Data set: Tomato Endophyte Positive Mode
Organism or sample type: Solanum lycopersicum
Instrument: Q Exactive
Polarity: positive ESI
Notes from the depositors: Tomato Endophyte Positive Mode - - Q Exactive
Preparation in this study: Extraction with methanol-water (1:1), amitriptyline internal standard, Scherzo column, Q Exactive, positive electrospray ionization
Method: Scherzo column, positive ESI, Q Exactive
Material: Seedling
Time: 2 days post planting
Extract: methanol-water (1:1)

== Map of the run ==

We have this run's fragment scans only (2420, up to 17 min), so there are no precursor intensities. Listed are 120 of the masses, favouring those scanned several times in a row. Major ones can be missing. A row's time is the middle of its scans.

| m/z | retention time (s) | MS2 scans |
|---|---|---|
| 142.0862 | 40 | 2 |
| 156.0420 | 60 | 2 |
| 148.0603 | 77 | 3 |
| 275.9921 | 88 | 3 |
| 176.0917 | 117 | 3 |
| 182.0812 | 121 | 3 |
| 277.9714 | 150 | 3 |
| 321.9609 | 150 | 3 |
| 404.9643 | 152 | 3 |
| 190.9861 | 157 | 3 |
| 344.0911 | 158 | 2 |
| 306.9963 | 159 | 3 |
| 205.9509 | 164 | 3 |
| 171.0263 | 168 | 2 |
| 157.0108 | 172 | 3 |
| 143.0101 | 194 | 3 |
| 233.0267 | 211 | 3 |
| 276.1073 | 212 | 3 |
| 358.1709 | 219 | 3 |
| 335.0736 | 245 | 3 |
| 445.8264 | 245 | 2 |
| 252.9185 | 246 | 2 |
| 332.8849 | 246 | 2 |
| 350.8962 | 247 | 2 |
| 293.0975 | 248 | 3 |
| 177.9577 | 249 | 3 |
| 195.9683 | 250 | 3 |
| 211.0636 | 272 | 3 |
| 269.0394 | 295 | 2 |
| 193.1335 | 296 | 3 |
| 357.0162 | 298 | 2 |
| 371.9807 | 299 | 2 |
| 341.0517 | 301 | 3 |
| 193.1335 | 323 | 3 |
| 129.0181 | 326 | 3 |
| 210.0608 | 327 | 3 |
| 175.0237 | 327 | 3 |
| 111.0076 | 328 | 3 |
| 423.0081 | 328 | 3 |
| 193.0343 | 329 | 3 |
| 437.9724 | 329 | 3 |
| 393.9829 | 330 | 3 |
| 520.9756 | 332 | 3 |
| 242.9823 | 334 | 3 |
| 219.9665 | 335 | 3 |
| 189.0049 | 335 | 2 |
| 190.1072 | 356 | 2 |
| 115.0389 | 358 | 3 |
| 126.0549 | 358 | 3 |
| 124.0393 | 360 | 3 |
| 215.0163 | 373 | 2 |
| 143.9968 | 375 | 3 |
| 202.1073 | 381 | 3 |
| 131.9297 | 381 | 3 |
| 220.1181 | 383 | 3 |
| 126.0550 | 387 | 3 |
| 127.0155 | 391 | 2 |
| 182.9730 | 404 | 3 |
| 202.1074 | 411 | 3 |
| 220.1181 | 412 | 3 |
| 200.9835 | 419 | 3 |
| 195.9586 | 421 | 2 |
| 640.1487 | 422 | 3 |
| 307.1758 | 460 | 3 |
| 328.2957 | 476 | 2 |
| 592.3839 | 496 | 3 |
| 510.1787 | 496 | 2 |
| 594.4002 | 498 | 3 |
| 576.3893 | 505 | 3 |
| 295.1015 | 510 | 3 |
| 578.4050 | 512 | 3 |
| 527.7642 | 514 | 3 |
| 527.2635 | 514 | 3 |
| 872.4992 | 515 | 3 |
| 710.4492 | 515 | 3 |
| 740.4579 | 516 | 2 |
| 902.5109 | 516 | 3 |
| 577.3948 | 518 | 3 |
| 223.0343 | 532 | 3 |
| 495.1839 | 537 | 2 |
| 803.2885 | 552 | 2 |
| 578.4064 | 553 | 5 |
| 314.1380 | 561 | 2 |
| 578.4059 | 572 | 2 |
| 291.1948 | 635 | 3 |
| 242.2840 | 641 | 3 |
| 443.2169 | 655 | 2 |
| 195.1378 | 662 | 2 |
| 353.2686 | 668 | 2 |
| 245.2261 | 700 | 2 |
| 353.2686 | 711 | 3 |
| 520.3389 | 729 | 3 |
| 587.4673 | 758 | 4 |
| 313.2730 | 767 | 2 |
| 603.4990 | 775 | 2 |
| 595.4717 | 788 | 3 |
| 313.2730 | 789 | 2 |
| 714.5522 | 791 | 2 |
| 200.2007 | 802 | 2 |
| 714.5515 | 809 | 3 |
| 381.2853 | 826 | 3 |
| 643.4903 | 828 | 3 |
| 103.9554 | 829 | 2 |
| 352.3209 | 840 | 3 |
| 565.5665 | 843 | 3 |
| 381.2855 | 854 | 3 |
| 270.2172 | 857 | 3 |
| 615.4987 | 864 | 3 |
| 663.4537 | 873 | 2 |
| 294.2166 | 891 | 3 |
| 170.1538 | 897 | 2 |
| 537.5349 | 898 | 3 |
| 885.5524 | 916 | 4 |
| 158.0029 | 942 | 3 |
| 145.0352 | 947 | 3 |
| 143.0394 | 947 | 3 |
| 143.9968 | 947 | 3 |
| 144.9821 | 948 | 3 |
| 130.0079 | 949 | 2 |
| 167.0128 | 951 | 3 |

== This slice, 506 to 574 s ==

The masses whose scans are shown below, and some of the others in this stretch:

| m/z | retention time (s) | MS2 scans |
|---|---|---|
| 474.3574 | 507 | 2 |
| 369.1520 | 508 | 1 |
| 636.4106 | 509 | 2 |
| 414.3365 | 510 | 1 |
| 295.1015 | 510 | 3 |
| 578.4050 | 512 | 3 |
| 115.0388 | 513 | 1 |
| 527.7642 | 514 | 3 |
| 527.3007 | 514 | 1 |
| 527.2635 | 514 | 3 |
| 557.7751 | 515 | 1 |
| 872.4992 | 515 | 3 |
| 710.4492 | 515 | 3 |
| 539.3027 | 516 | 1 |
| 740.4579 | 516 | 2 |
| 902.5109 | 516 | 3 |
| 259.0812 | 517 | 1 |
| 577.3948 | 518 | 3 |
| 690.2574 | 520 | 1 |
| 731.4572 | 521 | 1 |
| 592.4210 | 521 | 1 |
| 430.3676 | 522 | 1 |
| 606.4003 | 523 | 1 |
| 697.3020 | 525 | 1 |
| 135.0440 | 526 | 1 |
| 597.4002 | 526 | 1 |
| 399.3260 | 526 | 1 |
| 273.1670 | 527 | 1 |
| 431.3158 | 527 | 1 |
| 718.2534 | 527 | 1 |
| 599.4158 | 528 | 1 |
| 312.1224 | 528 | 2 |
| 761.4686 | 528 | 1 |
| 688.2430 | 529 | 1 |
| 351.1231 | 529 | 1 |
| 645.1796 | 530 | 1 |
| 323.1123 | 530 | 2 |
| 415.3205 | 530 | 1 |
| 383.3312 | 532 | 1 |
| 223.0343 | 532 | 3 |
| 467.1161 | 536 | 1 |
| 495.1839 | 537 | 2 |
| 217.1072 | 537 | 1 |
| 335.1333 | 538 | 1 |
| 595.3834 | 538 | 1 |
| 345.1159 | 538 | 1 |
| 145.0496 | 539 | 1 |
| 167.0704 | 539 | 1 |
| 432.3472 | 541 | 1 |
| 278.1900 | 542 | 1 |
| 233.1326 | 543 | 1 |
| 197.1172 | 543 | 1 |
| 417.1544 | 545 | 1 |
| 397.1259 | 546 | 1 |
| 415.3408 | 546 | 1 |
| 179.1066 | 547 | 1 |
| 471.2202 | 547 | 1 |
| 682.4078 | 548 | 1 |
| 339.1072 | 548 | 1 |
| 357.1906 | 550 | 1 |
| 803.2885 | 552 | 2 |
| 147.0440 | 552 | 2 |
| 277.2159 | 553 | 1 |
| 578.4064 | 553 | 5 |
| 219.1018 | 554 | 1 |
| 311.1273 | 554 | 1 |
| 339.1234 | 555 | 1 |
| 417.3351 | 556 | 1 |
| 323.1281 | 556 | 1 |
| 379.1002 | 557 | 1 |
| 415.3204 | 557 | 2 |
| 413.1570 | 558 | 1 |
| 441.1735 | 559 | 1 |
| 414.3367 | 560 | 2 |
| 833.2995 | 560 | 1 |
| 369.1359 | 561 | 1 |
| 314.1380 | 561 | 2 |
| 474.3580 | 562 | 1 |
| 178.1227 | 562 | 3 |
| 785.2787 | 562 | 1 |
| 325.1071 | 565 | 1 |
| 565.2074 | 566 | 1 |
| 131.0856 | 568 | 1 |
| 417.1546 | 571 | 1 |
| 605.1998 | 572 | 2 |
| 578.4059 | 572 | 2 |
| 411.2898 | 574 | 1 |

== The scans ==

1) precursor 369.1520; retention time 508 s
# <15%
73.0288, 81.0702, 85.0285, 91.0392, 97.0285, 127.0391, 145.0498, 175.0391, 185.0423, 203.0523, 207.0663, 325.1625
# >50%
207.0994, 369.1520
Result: C16H26NaO8+; most likely C16H26O8 as [M+Na]+. No structure assigned. (p = 0.96).
Peak assignments: m/z 85.0285 C4H5O2+; m/z 185.0423 C6H10NaO5+; m/z 207.0994 C10H16NaO3+; m/z 369.1520 precursor

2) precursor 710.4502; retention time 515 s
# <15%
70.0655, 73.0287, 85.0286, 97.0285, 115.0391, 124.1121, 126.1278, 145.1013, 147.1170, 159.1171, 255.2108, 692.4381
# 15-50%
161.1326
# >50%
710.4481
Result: [M+H]+ of C38H63NO11; a weak lead is CC1CCC2(NC1)OC1CC3C4CCC5CC(OC6OC(CO)C(OC7OCC(O)C(O)C7O)C(O)C6O)CCC5(C)C4CCC3(C)C1C2C or something close to it. (p = 0.51). Likely class: Steroids and steroid derivatives.
Peak assignments: m/z 70.0655 C4H8N+; m/z 73.0287 C3H5O2+; m/z 85.0286 C4H5O2+; m/z 97.0285 C5H5O2+; m/z 115.0391 C5H7O3+; m/z 124.1121 C8H14N+; m/z 126.1278 C8H16N+; m/z 145.1013 C11H13+; m/z 147.1170 C11H15+; m/z 159.1171 C12H15+; m/z 161.1326 C12H17+; m/z 255.2108 C19H27+; m/z 692.4381 C38H62NO10+ loss of H2O; m/z 710.4481 precursor
Structure candidates for C38H63NO11 [M+H]+, most likely first: 0.33 CC1CCC2(NC1)OC1CC3C4CCC5CC(OC6OC(CO)C(OC7OCC(O)C(O)C7O)C(O)C6O)CCC5(C)C4CCC3(C)C1C2C; 0.04 CC1CCC2(NC1)OC1CC3C4CCC5CC(OC6OC(CO)C(O)C(OC7OCC(O)C(O)C7O)C6O)CCC5(C)C4CCC3(C)C1C2C; 0.03 CC1CCC2(NC1)OC1CC3C4CCC5CC(OC6OC(COC7OCC(O)C(O)C7O)C(O)C(O)C6O)CCC5(C)C4CCC3(C)C1C2C; 0.60 other

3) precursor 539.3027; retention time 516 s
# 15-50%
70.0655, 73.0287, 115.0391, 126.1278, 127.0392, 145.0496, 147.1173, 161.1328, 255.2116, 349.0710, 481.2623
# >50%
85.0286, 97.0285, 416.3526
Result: Fragments with one fitting formula: 161.1328 C12H17+, 147.1173 C11H15+, 127.0392 C6H7O3+, 126.1278 C8H16N+, 115.0391 C5H7O3+, 97.0285 C5H5O2+, 85.0286 C4H5O2+, 73.0287 C3H5O2+, 70.0655 C4H8N+.

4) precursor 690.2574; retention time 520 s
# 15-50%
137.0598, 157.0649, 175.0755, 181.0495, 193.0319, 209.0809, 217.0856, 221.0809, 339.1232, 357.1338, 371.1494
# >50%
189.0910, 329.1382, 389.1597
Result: Tentative formulas, best first: C34H44NO12S+, score 0.51. Under C34H44NO12S+: assigned product ions: 389.1597 C21H25O7+, 371.1494 C21H23O6+, 357.1338 C20H21O6+, 339.1232 C20H19O5+, 329.1382 C19H21O5+, 221.0809 C12H13O4+, 217.0856 C13H13O3+, 209.0809 C11H13O4+, 193.0319 C10H9O2S+, 189.0910 C12H13O2+, 181.0495 C9H9O4+, 175.0755 C11H11O2+, 157.0649 C11H9O+, 137.0598 C8H9O2+.

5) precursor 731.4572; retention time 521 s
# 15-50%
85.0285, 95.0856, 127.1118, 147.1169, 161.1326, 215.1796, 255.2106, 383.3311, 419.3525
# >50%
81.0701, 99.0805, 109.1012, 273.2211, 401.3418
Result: C38H67O13+; most likely C38H66O13 as [M+H]+. No structure assigned. (p = 0.98). Likely class: Steroids and steroid derivatives.
Peak assignments: m/z 81.0701 C6H9+; m/z 85.0285 C4H5O2+; m/z 95.0856 C7H11+; m/z 99.0805 C6H11O+; m/z 109.1012 C8H13+; m/z 127.1118 C8H15O+; m/z 147.1169 C11H15+; m/z 161.1326 C12H17+; m/z 215.1796 C16H23+; m/z 255.2106 C19H27+; m/z 273.2211 C19H29O+; m/z 383.3311 C27H43O+; m/z 401.3418 C27H45O2+; m/z 419.3525 C27H47O3+

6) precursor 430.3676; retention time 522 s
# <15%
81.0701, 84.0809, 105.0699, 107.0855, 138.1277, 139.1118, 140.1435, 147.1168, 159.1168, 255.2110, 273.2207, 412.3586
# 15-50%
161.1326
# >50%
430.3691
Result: C28H48NO2+; most likely C28H47NO2 as [M+H]+. No structure assigned. (p = 0.96). Likely class: Steroids and steroid derivatives.
Peak assignments: m/z 81.0701 C6H9+; m/z 84.0809 C5H10N+; m/z 105.0699 C8H9+; m/z 107.0855 C8H11+; m/z 138.1277 C9H16N+; m/z 139.1118 C9H15O+; m/z 140.1435 C9H18N+; m/z 147.1168 C11H15+; m/z 159.1168 C12H15+; m/z 161.1326 C12H17+; m/z 255.2110 C19H27+; m/z 273.2207 C19H29O+; m/z 412.3586 C28H46NO+ loss of H2O; m/z 430.3691 precursor
Structure candidates for C28H47NO2 [M+H]+, most likely first: 0.23 28-Methylspirosolan-3-ol, CC1CCC2(OC3CC4C5CCC6CC(O)CCC6(C)C5CCC4(C)C3C2C)N(C)C1; 0.10 COC1CCC2(C)C(CCC3C2CCC2(C)C3CC3OC4(CCC(C)CN4)C(C)C32)C1; 0.08 CCC1C2C(CC3C4CCC5CC(O)CCC5(C)C4CCC32C)OC12CCC(C)CN2; 0.59 other

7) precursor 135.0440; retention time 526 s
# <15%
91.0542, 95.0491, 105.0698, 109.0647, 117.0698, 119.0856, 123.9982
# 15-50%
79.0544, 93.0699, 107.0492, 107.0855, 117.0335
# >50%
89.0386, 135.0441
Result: C8H7O2+; most likely C8H6O2 as [M+H]+. No structure assigned. (p = 0.82).
Peak assignments: m/z 79.0544 C6H7+ loss of C2O2; m/z 89.0386 C7H5+ loss of CH2O2; m/z 91.0542 C7H7+ loss of CO2; m/z 107.0492 C7H7O+ loss of CO; m/z 117.0335 C8H5O+ loss of H2O; m/z 135.0441 precursor
Structure candidates for C8H6O2 [M+H]+, most likely first: 0.05 Phthalide, O=C1OCc2ccccc21; 0.05 cycloocta-2,5,7-triene-1,4-dione, O=c1ccccc(=O)cc1; 0.04 4H-1-benzofuran-2-one, O=C1C=C2CC=CC=C2O1; 0.03 Phthalaldehyde, O=Cc1ccccc1C=O; 0.83 other

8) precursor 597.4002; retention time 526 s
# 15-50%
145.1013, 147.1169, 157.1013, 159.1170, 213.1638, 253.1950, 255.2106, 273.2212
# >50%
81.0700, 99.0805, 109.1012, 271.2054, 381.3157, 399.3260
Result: C33H57O9+; most likely C33H56O9 as [M+H]+. No structure assigned. (p = 0.88). Likely class: Steroids and steroid derivatives.
Peak assignments: m/z 81.0700 C6H9+; m/z 99.0805 C6H11O+; m/z 109.1012 C8H13+; m/z 145.1013 C11H13+; m/z 147.1169 C11H15+; m/z 157.1013 C12H13+; m/z 159.1170 C12H15+; m/z 213.1638 C16H21+; m/z 253.1950 C19H25+; m/z 255.2106 C19H27+; m/z 271.2054 C19H27O+; m/z 273.2212 C19H29O+; m/z 399.3260 C27H43O2+

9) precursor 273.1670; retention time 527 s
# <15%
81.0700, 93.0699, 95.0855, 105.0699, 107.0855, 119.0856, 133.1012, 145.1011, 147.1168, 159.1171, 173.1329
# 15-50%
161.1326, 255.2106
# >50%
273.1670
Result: Composition C12H26NaO5+; not identified further. This ion alone may not settle the call.

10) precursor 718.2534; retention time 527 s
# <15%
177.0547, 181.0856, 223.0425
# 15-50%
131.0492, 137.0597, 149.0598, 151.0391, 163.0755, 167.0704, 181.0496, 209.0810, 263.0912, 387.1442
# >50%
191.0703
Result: Tentative formulas, best first: C31H44NO18+, score 0.65; C29H45NNaO18+, score 0.08. If right, neutral C31H40O18, [M+NH4]+. Under C31H44NO18+: assigned product ions: 387.1442 C21H23O7+, 263.0912 C14H15O5+, 209.0810 C11H13O4+, 191.0703 C11H11O3+, 181.0856 C10H13O3+, 181.0496 C9H9O4+, 177.0547 C10H9O3+, 167.0704 C9H11O3+, 163.0755 C10H11O2+, 151.0391 C8H7O3+, 149.0598 C9H9O2+, 137.0597 C8H9O2+, 131.0492 C9H7O+.

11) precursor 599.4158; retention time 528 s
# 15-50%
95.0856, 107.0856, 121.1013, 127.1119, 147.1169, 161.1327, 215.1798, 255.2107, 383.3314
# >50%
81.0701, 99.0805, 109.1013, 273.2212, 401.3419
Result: C33H59O9+; most likely C33H58O9 as [M+H]+. No structure assigned. (p = 0.98). Likely class: Steroids and steroid derivatives.
Peak assignments: m/z 81.0701 C6H9+; m/z 95.0856 C7H11+; m/z 99.0805 C6H11O+; m/z 107.0856 C8H11+; m/z 109.1013 C8H13+; m/z 121.1013 C9H13+; m/z 127.1119 C8H15O+; m/z 147.1169 C11H15+; m/z 161.1327 C12H17+; m/z 215.1798 C16H23+; m/z 255.2107 C19H27+; m/z 273.2212 C19H29O+; m/z 401.3419 C27H45O2+
Structure candidates for C33H58O9 [M+H]+, most likely first: 0.12 CC(CCC(O)C(C)C1C(O)CC2C3CCC4CC(O)CCC4(C)C3CCC21C)COC1OC(CO)C(O)C(O)C1O (in silico); 0.88 other

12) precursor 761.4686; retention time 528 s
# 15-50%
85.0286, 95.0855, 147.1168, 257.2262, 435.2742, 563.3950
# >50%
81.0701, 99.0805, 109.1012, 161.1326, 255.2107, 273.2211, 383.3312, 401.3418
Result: C39H69O14+; most likely C39H68O14 as [M+H]+. No structure assigned. (p = 0.99). Likely class: Steroids and steroid derivatives.
Peak assignments: m/z 81.0701 C6H9+; m/z 85.0286 C4H5O2+; m/z 95.0855 C7H11+; m/z 99.0805 C6H11O+; m/z 109.1012 C8H13+; m/z 147.1168 C11H15+; m/z 161.1326 C12H17+; m/z 255.2107 C19H27+; m/z 257.2262 C19H29+; m/z 273.2211 C19H29O+; m/z 383.3312 C27H43O+; m/z 401.3418 C27H45O2+; m/z 435.2742 C25H39O6+; m/z 563.3950 C33H55O7+

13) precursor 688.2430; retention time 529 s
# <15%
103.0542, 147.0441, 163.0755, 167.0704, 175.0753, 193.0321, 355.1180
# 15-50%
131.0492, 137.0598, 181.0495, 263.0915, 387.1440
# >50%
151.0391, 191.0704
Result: Best ion formula, uncertain: C34H42NO12S+. (p = 0.53).
Peak assignments: m/z 103.0542 C8H7+; m/z 131.0492 C9H7O+; m/z 137.0598 C8H9O2+; m/z 147.0441 C9H7O2+; m/z 151.0391 C8H7O3+; m/z 163.0755 C10H11O2+; m/z 167.0704 C9H11O3+; m/z 175.0753 C11H11O2+; m/z 181.0495 C9H9O4+; m/z 191.0704 C11H11O3+; m/z 193.0321 C10H9O2S+; m/z 263.0915 C14H15O5+; m/z 355.1180 C20H19O6+; m/z 387.1440 C21H23O7+

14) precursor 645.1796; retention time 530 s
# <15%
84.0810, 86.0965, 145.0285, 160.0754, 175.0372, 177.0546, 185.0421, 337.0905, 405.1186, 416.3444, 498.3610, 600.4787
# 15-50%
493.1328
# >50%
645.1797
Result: Fragments with one fitting formula: 86.0965 C5H12N+, 84.0810 C5H10N+.

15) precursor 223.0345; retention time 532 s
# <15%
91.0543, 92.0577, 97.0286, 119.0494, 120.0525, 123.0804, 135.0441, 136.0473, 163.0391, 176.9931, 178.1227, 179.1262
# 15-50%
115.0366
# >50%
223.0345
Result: Best ion formula, uncertain: C5H13NaO6P+. This scan alone may not settle the call.

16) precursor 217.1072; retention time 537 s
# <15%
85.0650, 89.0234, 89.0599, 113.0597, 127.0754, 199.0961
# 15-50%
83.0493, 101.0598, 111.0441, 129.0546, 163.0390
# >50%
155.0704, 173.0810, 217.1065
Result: Composition C10H17O5+; not identified further. (p = 0.99).
Peak assignments: m/z 83.0493 C5H7O+; m/z 85.0650 C5H9O+; m/z 89.0234 C3H5O3+; m/z 89.0599 C4H9O2+; m/z 101.0598 C5H9O2+; m/z 111.0441 C6H7O2+; m/z 113.0597 C6H9O2+; m/z 127.0754 C7H11O2+ loss of C3H6O3; m/z 129.0546 C6H9O3+ loss of C4H8O2; m/z 155.0704 C8H11O3+ loss of C2H6O2; m/z 173.0810 C8H13O4+ loss of C2H4O; m/z 199.0961 C10H15O4+ loss of H2O; m/z 217.1065 precursor

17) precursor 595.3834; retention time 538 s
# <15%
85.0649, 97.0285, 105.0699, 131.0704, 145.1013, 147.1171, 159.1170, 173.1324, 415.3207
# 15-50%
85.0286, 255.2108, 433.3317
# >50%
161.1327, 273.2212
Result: C33H55O9+; most likely C33H54O9 as [M+H]+. No structure assigned. (p = 0.98). Likely class: Steroids and steroid derivatives.
Peak assignments: m/z 85.0286 C4H5O2+; m/z 85.0649 C5H9O+; m/z 97.0285 C5H5O2+; m/z 105.0699 C8H9+; m/z 131.0704 C6H11O3+; m/z 145.1013 C11H13+; m/z 147.1171 C11H15+; m/z 159.1170 C12H15+; m/z 161.1327 C12H17+; m/z 173.1324 C13H17+; m/z 255.2108 C19H27+; m/z 273.2212 C19H29O+; m/z 415.3207 C27H43O3+; m/z 433.3317 C27H45O4+

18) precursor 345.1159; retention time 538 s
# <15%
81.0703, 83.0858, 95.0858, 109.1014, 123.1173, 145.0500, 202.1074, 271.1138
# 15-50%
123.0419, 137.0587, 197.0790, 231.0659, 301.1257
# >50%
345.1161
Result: Mass differences fit CO2 to 301.1257. Fragments with one fitting formula: 123.1173 C9H15+, 109.1014 C8H13+, 95.0858 C7H11+, 83.0858 C6H11+, 81.0703 C6H9+.

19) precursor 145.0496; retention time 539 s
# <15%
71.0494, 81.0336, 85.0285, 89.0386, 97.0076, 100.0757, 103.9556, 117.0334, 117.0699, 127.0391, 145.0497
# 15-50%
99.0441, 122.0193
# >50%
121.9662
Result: Composition C6H9O4+; not identified further. May be an in-source fragment. Much of the strong signal is not assigned to this ion.

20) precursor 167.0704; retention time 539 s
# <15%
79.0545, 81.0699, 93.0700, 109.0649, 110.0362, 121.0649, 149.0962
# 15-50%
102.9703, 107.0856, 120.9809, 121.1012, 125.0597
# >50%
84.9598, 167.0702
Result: C9H11O3+; most likely C9H10O3 as [M+H]+. No structure assigned. Much of the strong signal is not assigned to this ion.

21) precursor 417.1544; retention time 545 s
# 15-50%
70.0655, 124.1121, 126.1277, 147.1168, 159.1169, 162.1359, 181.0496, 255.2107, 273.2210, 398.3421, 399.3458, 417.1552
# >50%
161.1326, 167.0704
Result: Fragments with one fitting formula: 161.1326 C12H17+, 159.1169 C12H15+, 147.1168 C11H15+, 126.1277 C8H16N+, 124.1121 C8H14N+, 70.0655 C4H8N+.

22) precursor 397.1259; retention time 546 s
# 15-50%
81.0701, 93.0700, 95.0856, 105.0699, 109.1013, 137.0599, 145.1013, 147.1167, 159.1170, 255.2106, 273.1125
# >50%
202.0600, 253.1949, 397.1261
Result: Best ion formula, uncertain: C20H22NaO7+. (p = 0.62).
Peak assignments: m/z 81.0701 C6H9+; m/z 93.0700 C7H9+; m/z 95.0856 C7H11+; m/z 105.0699 C8H9+; m/z 109.1013 C8H13+; m/z 137.0599 C8H9O2+; m/z 145.1013 C11H13+; m/z 147.1167 C11H15+; m/z 159.1170 C12H15+; m/z 202.0600 C10H11NaO3+•; m/z 273.1125 C16H17O4+; m/z 397.1261 precursor

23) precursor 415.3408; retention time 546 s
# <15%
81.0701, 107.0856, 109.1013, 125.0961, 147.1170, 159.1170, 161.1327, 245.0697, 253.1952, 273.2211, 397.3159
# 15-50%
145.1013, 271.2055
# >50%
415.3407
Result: Best ion formula, uncertain: C27H44NO2+. What was isolated is the M+1 isotope of that ion. (p = 0.76)

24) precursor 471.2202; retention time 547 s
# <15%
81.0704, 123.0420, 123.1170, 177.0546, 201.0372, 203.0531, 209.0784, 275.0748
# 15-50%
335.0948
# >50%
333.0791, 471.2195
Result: C21H36NaO10+; most likely C21H36O10 as [M+Na]+. No structure assigned. (p = 0.99).
Peak assignments: m/z 333.0791 C11H18NaO10+; m/z 335.0948 C11H20NaO10+; m/z 471.2195 precursor
Structure candidates for C21H36O10 [M+Na]+, most likely first: 0.09 CC(C)=CCCC(C)=CCOC1OC(COC2OC(CO)C(O)C2O)C(O)C(O)C1O; 0.06 Linalyl beta-vicianoside, C=CC(C)(CCC=C(C)C)OC1OC(COC2OCC(O)C(O)C2O)C(O)C(O)C1O; 0.05 C=CC(C)(CCC=C(C)C)OC1OC(COC2OC(CO)C(O)C2O)C(O)C(O)C1O; 0.04 C=CC(C)(CCC=C(C)C)OC1OC(COC2OCC(O)(CO)C2O)C(O)C(O)C1O; 0.76 other

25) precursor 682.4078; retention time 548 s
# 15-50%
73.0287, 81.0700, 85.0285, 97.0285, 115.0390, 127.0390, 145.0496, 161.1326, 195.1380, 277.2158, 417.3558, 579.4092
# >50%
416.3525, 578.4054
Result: Tentative formulas, best first: C36H61NO9P+, score 0.63. Under C36H61NO9P+: assigned ions: 416.3525 C27H46NO2+, 277.2158 C18H29O2+, 195.1380 C12H19O2+, 161.1326 C12H17+, 145.0496 C6H9O4+, 127.0390 C6H7O3+, 115.0390 C5H7O3+, 97.0285 C5H5O2+, 85.0285 C4H5O2+, 81.0700 C6H9+, 73.0287 C3H5O2+.

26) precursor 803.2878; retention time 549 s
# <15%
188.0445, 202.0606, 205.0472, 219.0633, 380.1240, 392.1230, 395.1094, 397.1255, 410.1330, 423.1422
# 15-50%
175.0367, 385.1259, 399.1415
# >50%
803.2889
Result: C41H48NaO15+; most likely C41H48O15 as [M+Na]+. No structure assigned. (p = 0.88).
Peak assignments: m/z 175.0367 C8H8NaO3+; m/z 188.0445 C9H9NaO3+•; m/z 205.0472 C9H10NaO4+; m/z 219.0633 C10H12NaO4+; m/z 385.1259 C19H22NaO7+; m/z 392.1230 C21H21NaO6+•; m/z 395.1094 C20H20NaO7+; m/z 397.1255 C20H22NaO7+; m/z 399.1415 C20H24NaO7+; m/z 410.1330 C21H23NaO7+•; m/z 803.2889 precursor
Structure candidates for C41H48O15 [M+Na]+, most likely first: 0.21 COc1cc(C(O)C(CO)Oc2ccc(C(O)C(CO)Oc3c(OC)cc(C4Oc5c(OC)cc(C=CCO)cc5C4CO)cc3OC)cc2OC)ccc1O (in silico); 0.79 other

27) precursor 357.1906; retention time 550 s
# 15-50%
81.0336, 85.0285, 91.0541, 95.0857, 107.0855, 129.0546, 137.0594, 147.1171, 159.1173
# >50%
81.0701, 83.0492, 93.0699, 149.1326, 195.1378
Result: Composition C18H29O7+; not identified further. (p = 0.94).
Peak assignments: m/z 81.0336 C5H5O+; m/z 81.0701 C6H9+; m/z 83.0492 C5H7O+; m/z 85.0285 C4H5O2+; m/z 91.0541 C7H7+; m/z 93.0699 C7H9+; m/z 95.0857 C7H11+; m/z 107.0855 C8H11+; m/z 129.0546 C6H9O3+; m/z 137.0594 C8H9O2+; m/z 147.1171 C11H15+; m/z 149.1326 C11H17+; m/z 159.1173 C12H15+; m/z 195.1378 C12H19O2+

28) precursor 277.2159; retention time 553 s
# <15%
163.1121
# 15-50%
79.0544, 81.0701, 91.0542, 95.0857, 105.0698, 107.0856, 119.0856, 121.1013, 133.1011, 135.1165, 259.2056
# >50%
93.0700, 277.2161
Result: Level 3: C18H28O2 | [M+H]+ | FA 18:4 or isomer. Belongs to fatty acid.
Peak assignments: m/z 79.0544 C6H7+; m/z 81.0701 C6H9+; m/z 91.0542 C7H7+; m/z 93.0700 C7H9+; m/z 95.0857 C7H11+; m/z 105.0698 C8H9+; m/z 107.0856 C8H11+; m/z 119.0856 C9H11+; m/z 121.1013 C9H13+; m/z 133.1011 C10H13+; m/z 135.1165 C10H15+; m/z 259.2056 C18H27O+ loss of H2O; m/z 277.2161 precursor

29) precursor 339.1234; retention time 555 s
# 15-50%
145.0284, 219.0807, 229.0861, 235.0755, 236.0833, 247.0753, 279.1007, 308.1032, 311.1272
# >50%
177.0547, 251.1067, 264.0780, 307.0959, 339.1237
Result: Composition C20H19O5+; not identified further. (p = 1.00).
Peak assignments: m/z 145.0284 C9H5O2+; m/z 177.0547 C10H9O3+; m/z 219.0807 C16H11O+; m/z 229.0861 C14H13O3+; m/z 235.0755 C16H11O2+; m/z 236.0833 C16H12O2+•; m/z 247.0753 C17H11O2+ loss of C3H8O3; m/z 251.1067 C17H15O2+ loss of C3H4O3; m/z 264.0780 C17H12O3+•; m/z 279.1007 C18H15O3+ loss of C2H4O2; m/z 307.0959 C19H15O4+ loss of CH4O; m/z 308.1032 C19H16O4+•; m/z 311.1272 C19H19O4+ loss of CO; m/z 339.1237 precursor

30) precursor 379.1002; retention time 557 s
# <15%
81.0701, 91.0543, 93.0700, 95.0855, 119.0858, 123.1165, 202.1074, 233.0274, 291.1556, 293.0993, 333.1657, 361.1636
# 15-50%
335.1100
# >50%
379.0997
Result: C16H20NaO9+; most likely C16H20O9 as [M+Na]+. No structure assigned. (p = 0.83).
Peak assignments: m/z 81.0701 C6H9+; m/z 91.0543 C7H7+; m/z 93.0700 C7H9+; m/z 95.0855 C7H11+; m/z 119.0858 C9H11+; m/z 123.1165 C9H15+; m/z 233.0274 C6H10NaO8+; m/z 293.0993 C13H18NaO6+ loss of C3H2O3; m/z 335.1100 C15H20NaO7+ loss of CO2; m/z 379.0997 precursor
Structure candidates for C16H20O9 [M+Na]+, most likely first: 0.49 O=C(O)CC(=O)OCC1OC(OCc2ccccc2)C(O)C(O)C1O; 0.51 other

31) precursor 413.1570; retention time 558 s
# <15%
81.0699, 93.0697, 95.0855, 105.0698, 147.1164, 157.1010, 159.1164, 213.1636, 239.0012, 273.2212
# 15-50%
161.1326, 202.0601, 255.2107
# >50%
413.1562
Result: Best ion formula, uncertain: C21H26NaO7+. (p = 0.80).
Peak assignments: m/z 81.0699 C6H9+; m/z 93.0697 C7H9+; m/z 95.0855 C7H11+; m/z 105.0698 C8H9+; m/z 147.1164 C11H15+; m/z 157.1010 C12H13+; m/z 159.1164 C12H15+; m/z 161.1326 C12H17+; m/z 202.0601 C10H11NaO3+•; m/z 213.1636 C16H21+; m/z 413.1562 precursor

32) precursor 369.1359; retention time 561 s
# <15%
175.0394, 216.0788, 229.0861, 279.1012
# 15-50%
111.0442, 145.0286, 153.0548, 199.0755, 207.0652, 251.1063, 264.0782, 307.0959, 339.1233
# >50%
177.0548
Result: Fragments with one fitting formula: 153.0548 C8H9O3+, 111.0442 C6H7O2+.

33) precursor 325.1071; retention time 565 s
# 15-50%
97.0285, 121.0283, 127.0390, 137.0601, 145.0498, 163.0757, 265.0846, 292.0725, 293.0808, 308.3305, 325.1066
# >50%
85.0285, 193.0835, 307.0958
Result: Composition C19H17O5+; not identified further. This scan alone may not settle the call. (p = 0.97).
Peak assignments: m/z 85.0285 C4H5O2+; m/z 97.0285 C5H5O2+; m/z 121.0283 C7H5O2+; m/z 127.0390 C6H7O3+; m/z 137.0601 C8H9O2+; m/z 145.0498 C6H9O4+; m/z 163.0757 C10H11O2+; m/z 292.0725 C18H12O4+•; m/z 293.0808 C18H13O4+ loss of CH4O; m/z 307.0958 C19H15O4+ loss of H2O; m/z 325.1066 precursor
Structure candidates for C19H18O6 [M+H-H2O]+, most likely first: 0.22 Decarboxylated 8,5'-diferulic acid, COc1cc(C=Cc2cc(C=CC(=O)O)cc(OC)c2O)ccc1O; 0.78 other

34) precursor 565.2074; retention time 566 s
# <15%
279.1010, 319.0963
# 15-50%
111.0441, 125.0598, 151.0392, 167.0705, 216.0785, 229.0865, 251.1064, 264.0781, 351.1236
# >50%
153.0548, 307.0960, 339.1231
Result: Best ion formula, uncertain: C31H33O10+. (p = 0.82).
Peak assignments: m/z 111.0441 C6H7O2+; m/z 125.0598 C7H9O2+; m/z 151.0392 C8H7O3+; m/z 153.0548 C8H9O3+; m/z 167.0705 C9H11O3+; m/z 216.0785 C13H12O3+•; m/z 229.0865 C14H13O3+; m/z 251.1064 C17H15O2+; m/z 264.0781 C17H12O3+•; m/z 279.1010 C18H15O3+; m/z 307.0960 C19H15O4+; m/z 319.0963 C20H15O4+; m/z 339.1231 C20H19O5+; m/z 351.1236 C21H19O5+

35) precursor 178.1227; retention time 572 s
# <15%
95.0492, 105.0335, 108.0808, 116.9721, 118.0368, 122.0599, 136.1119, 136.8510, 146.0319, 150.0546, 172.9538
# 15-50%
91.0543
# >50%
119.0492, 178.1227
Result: Composition C11H16NO+; not identified further. (p = 1.00).
Peak assignments: m/z 91.0543 C7H7+ loss of C4H9NO; m/z 119.0492 C8H7O+ loss of C3H9N; m/z 178.1227 precursor
Structure candidates for C11H16NO [M]+, most likely first: 0.12 [(E)-2-(4-hydroxyphenyl)ethenyl]-trimethylazanium, C[N+](C)(C)C=Cc1ccc(O)cc1; 0.10 trimethyl(phenacyl)azanium, C[N+](C)(C)CC(=O)c1ccccc1; 0.06 trimethyl-(4-methylbenzoyl)azanium, Cc1ccc(C(=O)[N+](C)(C)C)cc1; 0.05 (2-formylphenyl)methyl-trimethylazanium, C[N+](C)(C)Cc1ccccc1C=O; 0.67 other

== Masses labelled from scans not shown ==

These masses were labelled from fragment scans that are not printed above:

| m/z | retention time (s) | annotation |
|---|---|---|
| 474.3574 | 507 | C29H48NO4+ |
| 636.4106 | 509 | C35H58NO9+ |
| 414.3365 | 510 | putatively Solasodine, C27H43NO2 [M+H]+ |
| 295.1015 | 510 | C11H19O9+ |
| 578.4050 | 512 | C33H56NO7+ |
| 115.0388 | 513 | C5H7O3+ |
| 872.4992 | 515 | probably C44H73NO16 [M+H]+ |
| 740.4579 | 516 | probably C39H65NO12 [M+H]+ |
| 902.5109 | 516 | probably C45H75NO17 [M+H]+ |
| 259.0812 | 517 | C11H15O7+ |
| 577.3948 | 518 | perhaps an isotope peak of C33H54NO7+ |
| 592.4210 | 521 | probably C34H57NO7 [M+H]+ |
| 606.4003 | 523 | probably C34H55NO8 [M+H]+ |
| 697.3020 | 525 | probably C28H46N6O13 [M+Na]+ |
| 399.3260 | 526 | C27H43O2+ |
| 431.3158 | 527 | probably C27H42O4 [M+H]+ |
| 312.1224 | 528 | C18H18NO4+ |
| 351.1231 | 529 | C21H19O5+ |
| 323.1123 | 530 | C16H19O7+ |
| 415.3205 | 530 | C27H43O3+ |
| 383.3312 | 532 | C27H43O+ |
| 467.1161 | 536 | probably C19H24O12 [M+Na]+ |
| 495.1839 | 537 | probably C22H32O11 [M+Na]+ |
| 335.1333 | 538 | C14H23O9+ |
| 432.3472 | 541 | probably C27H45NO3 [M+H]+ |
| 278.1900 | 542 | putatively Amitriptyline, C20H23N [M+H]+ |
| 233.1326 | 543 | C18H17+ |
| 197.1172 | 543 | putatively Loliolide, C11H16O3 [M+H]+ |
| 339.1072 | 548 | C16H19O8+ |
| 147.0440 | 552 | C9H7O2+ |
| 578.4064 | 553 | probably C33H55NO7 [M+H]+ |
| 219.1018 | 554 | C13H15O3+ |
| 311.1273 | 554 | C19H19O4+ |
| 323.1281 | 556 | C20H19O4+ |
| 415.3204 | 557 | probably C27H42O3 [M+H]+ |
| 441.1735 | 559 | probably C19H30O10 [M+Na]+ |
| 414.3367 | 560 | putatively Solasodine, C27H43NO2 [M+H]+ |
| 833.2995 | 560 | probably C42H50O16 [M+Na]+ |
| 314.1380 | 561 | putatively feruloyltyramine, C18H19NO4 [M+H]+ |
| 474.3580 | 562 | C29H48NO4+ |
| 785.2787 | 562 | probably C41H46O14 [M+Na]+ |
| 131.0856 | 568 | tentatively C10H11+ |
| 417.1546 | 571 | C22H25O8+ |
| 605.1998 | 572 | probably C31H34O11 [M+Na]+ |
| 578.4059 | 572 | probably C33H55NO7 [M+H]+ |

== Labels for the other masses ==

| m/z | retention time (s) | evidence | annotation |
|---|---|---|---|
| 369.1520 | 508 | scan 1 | probably C16H26O8 [M+Na]+ |
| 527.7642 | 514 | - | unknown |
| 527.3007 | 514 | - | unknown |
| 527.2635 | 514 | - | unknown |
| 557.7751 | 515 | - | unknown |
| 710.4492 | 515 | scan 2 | tentatively CC1CCC2(NC1)OC1CC3C4CCC5CC(OC6OC(CO)C(OC7OCC(O)C(O)C7O)C(O)C6O)CCC5(C)C4CCC3(C)C1C2C or an isomer, C38H63NO11 [M+H]+ |
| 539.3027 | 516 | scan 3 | unknown |
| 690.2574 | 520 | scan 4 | unknown |
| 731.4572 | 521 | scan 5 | probably C38H66O13 [M+H]+ |
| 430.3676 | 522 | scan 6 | probably C28H47NO2 [M+H]+ |
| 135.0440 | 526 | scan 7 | probably C8H6O2 [M+H]+ |
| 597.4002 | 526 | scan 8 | probably C33H56O9 [M+H]+ |
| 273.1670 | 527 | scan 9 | probably C12H26NaO5+ |
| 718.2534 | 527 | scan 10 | unknown |
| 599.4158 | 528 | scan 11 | probably C33H58O9 [M+H]+ |
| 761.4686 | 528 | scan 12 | probably C39H68O14 [M+H]+ |
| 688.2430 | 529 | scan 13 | tentatively C34H42NO12S+ |
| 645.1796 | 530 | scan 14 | unknown |
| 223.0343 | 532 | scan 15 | tentatively C5H13NaO6P+ |
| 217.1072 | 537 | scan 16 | C10H17O5+ |
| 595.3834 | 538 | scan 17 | probably C33H54O9 [M+H]+ |
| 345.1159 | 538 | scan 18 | unknown |
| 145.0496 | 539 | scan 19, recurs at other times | probably C6H9O4+ (the spectrum may be mixed) (perhaps background, or a peak's tail) |
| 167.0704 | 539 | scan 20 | probably C9H10O3 [M+H]+ (the spectrum may be mixed) |
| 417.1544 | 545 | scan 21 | unknown |
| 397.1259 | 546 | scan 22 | tentatively C20H22NaO7+ |
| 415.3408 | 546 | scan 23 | perhaps an isotope peak of C27H44NO2+ |
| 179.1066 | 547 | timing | probably [M+H-H2O]+ of the molecule that gives 197.1172 (putatively Loliolide) |
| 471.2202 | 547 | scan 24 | probably C21H36O10 [M+Na]+ |
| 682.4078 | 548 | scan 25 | unknown |
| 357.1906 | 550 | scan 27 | C18H29O7+ |
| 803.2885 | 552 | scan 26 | probably C41H48O15 [M+Na]+ |
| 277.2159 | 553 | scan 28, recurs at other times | tentatively FA 18:4 or an isomer, C18H28O2 [M+H]+ (perhaps background, or a peak's tail) |
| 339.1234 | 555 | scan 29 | C20H19O5+ |
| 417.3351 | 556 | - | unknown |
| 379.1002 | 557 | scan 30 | probably C16H20O9 [M+Na]+ |
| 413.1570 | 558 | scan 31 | tentatively C21H26NaO7+ |
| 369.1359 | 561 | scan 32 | unknown |
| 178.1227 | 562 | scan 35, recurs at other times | C11H16NO+ (perhaps background, or a peak's tail) |
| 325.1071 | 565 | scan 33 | probably C19H17O5+ |
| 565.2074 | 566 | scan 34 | tentatively C31H33O10+ |
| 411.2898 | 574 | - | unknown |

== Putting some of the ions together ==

- At 543 s, 2 masses probably come from one molecule, putatively Loliolide (C11H16O3): 197.1172 [M+H]+ and 179.1066 [M+H-H2O]+.